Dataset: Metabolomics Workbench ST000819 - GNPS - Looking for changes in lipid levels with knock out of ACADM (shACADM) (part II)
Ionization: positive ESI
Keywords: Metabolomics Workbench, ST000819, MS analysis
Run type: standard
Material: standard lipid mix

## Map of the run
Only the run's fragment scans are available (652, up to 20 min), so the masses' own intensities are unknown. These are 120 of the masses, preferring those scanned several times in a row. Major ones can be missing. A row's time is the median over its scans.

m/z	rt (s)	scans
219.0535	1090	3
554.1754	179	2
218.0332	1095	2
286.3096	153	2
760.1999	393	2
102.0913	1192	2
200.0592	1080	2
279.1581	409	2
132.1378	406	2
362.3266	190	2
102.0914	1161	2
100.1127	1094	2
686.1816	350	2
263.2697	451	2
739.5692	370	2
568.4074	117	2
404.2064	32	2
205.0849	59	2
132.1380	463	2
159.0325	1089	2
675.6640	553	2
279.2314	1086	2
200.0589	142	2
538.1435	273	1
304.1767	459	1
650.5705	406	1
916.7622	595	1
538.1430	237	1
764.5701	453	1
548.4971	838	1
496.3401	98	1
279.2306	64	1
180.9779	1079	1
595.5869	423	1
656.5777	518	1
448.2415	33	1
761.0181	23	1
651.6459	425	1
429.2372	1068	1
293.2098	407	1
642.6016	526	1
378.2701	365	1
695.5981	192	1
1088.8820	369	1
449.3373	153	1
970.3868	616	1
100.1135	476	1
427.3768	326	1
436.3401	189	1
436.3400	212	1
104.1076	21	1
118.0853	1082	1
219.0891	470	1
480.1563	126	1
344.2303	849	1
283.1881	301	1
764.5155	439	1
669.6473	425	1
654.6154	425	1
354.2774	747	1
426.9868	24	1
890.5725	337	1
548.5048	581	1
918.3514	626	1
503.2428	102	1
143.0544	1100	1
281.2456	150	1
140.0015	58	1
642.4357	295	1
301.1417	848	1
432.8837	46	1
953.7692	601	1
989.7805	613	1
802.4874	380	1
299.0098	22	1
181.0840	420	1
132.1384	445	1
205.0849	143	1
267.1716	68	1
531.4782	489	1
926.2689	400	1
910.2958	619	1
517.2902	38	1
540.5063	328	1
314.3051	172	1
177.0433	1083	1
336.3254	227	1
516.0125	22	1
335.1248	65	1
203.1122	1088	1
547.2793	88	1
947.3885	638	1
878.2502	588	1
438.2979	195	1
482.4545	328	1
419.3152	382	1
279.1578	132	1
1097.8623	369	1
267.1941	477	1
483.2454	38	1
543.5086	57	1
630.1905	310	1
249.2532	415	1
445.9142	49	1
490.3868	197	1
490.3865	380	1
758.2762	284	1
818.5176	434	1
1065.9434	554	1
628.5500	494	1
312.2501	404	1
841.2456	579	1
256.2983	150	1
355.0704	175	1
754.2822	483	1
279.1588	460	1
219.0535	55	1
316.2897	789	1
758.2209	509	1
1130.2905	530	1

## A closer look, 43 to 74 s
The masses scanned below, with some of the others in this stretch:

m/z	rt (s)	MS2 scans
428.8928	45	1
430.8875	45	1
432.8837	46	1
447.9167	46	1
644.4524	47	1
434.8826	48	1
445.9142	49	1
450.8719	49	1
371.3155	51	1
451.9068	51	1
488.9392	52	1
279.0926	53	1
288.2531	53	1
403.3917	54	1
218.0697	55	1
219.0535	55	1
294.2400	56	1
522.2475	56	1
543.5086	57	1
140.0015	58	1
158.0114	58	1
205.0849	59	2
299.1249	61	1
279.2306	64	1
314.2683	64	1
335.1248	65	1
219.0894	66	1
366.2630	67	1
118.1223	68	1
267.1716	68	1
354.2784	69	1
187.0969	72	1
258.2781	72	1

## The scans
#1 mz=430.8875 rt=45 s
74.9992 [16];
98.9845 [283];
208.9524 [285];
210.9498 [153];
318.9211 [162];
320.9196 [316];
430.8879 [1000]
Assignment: Likely inorganic or metal-containing ion.

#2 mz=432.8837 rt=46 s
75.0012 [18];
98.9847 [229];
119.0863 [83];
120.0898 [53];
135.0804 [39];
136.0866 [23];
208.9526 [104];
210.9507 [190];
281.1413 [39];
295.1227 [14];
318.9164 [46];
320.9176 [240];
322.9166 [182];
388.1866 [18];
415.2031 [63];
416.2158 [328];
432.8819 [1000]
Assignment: Likely inorganic or metal-containing ion.

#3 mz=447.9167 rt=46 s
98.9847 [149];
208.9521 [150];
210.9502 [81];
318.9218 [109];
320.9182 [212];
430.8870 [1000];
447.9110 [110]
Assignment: Likely inorganic or metal-containing ion.

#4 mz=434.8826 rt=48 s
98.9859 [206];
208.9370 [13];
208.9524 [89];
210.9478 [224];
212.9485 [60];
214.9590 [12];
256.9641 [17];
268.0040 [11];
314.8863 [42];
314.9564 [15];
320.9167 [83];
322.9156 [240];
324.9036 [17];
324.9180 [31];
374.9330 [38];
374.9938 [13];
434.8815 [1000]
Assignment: Likely inorganic or metal-containing ion.

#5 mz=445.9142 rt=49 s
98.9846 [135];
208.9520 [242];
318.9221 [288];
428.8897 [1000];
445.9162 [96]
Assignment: Likely Tris(1,3-dichloro-2-propyl) phosphate, O=P(OC(CCl)CCl)(OC(CCl)CCl)OC(CCl)CCl (C9H15Cl6O4P, [M+NH4]+). Class: Organic phosphoric acids and derivatives.
Chance of each structure for C9H15Cl6O4P [M+NH4]+:
- Tris(1,3-dichloro-2-propyl) phosphate, O=P(OC(CCl)CCl)(OC(CCl)CCl)OC(CCl)CCl (74%)
- tris(2,3-dichloropropyl) phosphate, O=P(OCC(Cl)CCl)(OCC(Cl)CCl)OCC(Cl)CCl (7%)
- not listed (19%)
Fragment ions:
- m/z 208.9520 C3H8Cl2O4P+
- m/z 428.8897 C9H16Cl6O4P+ (NH3 lost)
- m/z 445.9162 C9H19Cl6NO4P+ (precursor)

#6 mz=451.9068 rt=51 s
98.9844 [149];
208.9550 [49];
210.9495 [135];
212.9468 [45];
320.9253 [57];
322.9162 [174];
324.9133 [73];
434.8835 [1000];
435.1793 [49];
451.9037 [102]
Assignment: Likely inorganic or metal-containing ion.

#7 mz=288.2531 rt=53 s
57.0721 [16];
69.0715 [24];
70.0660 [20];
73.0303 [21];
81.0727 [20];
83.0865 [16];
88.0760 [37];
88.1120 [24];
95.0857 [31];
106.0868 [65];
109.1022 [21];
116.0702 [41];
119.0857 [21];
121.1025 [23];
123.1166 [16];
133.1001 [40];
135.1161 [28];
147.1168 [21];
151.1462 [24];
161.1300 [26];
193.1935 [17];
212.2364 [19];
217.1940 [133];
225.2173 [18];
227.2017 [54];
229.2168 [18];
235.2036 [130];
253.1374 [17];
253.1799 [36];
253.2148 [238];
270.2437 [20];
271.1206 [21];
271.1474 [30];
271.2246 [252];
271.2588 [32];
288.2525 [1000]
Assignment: Composition C16H34NO3+; not identified further. A better scan would help confirm this.
Fragment ions:
- m/z 70.0660 C4H8N+
- m/z 88.0760 C4H10NO+
- m/z 88.1120 C5H14N+
- m/z 95.0857 C7H11+
- m/z 106.0868 C4H12NO2+
- m/z 116.0702 C5H10NO2+
- m/z 119.0857 C9H11+
- m/z 123.1166 C9H15+
- m/z 133.1001 C10H13+
- m/z 135.1161 C10H15+
- m/z 147.1168 C11H15+
- m/z 212.2364 C14H30N+ (C2H4O3 lost)
- m/z 217.1940 C16H25+
- m/z 229.2168 C14H29O2+ (C2H5NO lost)
- m/z 253.2148 C16H29O2+ (H2O + NH3 lost)
- m/z 270.2437 C16H32NO2+ (H2O lost)
- m/z 288.2525 C16H34NO3+ (precursor)

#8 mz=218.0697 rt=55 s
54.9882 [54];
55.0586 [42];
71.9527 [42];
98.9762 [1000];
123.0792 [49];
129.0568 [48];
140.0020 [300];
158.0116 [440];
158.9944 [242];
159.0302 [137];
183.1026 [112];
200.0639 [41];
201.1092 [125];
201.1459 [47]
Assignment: Probably not a sample metabolite as such: calcium adduct ion, CaC7H16NO4+.

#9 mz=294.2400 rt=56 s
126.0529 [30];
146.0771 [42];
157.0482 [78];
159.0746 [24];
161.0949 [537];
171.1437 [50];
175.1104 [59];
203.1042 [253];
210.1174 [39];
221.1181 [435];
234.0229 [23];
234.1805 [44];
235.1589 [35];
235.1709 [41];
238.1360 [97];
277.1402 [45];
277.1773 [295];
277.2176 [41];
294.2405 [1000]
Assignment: Composition C16H33NNaO2+; not identified further. This ion alone may not settle the call.

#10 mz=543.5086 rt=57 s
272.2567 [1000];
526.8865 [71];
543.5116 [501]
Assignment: Ion formula probably C32H67N2O4+.
Fragment ions:
- m/z 272.2567 C16H34NO2+
- m/z 543.5116 C32H67N2O4+ (precursor)

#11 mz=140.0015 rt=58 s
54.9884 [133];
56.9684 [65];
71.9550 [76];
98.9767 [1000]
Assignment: Likely inorganic or metal-containing ion.

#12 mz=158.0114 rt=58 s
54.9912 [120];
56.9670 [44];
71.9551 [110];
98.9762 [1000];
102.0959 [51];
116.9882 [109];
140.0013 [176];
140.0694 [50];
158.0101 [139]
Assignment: Likely inorganic or metal-containing ion.

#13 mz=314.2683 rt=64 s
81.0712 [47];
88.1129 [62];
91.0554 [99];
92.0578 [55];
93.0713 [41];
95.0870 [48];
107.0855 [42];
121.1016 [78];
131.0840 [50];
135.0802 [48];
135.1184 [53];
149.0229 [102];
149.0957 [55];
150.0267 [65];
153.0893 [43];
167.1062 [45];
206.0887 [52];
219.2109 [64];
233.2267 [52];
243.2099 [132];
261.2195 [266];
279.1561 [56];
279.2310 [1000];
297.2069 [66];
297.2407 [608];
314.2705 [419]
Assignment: C18H36NO3+; most likely C18H32O3 as [M+NH4]+. No structure assigned.
Fragment ions:
- m/z 107.0855 C8H11+
- m/z 121.1016 C9H13+
- m/z 135.0802 C9H11O+
- m/z 149.0957 C10H13O+
- m/z 167.1062 C10H15O2+
- m/z 219.2109 C16H27+
- m/z 233.2267 C17H29+
- m/z 243.2099 C18H27+
- m/z 279.2310 C18H31O2+ (H2O + NH3 lost)
- m/z 297.2407 C18H33O3+ (NH3 lost)
- m/z 314.2705 C18H36NO3+ (precursor)

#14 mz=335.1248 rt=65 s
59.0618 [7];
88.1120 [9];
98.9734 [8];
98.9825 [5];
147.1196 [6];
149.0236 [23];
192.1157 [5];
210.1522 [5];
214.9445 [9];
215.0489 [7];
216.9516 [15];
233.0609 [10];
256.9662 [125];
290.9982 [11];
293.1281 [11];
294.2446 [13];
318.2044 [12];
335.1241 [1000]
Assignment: Composition C19H20NaO4+; not identified further. This ion alone may not settle the call.

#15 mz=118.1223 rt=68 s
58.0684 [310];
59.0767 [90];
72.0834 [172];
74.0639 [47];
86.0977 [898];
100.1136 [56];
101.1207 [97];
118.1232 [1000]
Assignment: Ion formula probably C6H16NO+. The call may need more than this one scan.

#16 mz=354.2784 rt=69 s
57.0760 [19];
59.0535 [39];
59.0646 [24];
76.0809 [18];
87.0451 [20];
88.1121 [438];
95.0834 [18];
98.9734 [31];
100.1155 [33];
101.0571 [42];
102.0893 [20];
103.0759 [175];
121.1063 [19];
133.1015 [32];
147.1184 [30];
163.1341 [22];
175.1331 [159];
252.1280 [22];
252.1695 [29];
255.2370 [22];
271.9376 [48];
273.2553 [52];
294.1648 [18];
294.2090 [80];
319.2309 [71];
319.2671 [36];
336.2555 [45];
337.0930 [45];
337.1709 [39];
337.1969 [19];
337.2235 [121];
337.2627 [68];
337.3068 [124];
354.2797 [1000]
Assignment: Fragments with one fitting formula: 133.1015 C10H13+, 103.0759 C5H11O2+, 88.1121 C5H14N+.

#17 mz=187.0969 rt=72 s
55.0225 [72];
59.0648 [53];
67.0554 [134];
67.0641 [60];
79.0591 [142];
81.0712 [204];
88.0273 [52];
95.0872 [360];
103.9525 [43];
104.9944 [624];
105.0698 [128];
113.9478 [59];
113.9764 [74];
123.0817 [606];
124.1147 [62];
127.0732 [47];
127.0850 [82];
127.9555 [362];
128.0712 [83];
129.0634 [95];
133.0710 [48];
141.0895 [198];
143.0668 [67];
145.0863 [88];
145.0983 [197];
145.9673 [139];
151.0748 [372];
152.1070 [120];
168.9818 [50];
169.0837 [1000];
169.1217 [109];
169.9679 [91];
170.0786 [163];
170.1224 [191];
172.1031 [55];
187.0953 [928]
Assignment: Ion formula probably C9H15O4+.

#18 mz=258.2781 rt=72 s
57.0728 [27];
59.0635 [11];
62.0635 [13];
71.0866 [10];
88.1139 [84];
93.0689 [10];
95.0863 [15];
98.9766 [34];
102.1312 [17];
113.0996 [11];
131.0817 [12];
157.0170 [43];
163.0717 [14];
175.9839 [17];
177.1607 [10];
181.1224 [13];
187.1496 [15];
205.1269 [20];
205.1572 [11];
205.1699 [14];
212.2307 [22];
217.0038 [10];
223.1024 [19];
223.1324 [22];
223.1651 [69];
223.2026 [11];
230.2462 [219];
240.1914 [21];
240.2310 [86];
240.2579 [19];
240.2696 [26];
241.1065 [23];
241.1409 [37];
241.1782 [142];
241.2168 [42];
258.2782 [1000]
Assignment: Losses from the precursor: C2H4 to 230.2462.

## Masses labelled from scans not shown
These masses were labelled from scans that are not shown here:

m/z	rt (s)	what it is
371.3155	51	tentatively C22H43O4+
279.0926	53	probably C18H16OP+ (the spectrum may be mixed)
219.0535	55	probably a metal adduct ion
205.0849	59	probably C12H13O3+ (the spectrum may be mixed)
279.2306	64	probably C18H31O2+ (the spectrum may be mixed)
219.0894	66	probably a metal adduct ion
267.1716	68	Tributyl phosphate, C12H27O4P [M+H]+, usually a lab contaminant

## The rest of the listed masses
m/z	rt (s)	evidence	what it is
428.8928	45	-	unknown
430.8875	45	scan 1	probably an inorganic or metal-containing ion
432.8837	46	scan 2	probably an inorganic or metal-containing ion
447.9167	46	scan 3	probably an inorganic or metal-containing ion
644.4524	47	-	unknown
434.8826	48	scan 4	probably an inorganic or metal-containing ion
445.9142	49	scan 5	likely Tris(1,3-dichloro-2-propyl) phosphate, C9H15Cl6O4P [M+NH4]+, usually a lab contaminant
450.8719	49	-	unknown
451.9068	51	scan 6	probably an inorganic or metal-containing ion
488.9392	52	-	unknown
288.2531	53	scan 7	probably C16H34NO3+
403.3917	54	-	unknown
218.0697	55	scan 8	probably a calcium adduct ion
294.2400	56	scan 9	probably C16H33NNaO2+
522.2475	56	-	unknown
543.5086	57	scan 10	tentatively C32H67N2O4+
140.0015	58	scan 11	probably an inorganic or metal-containing ion
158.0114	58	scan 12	probably an inorganic or metal-containing ion
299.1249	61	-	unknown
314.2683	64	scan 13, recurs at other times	probably C18H32O3 [M+NH4]+ (perhaps background, or a peak's tail)
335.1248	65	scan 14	probably C19H20NaO4+
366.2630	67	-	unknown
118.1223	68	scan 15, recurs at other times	tentatively C6H16NO+ (perhaps background, or a peak's tail)
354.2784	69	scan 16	unknown
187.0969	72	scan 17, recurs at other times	tentatively C9H15O4+ (perhaps background, or a peak's tail)
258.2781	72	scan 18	unknown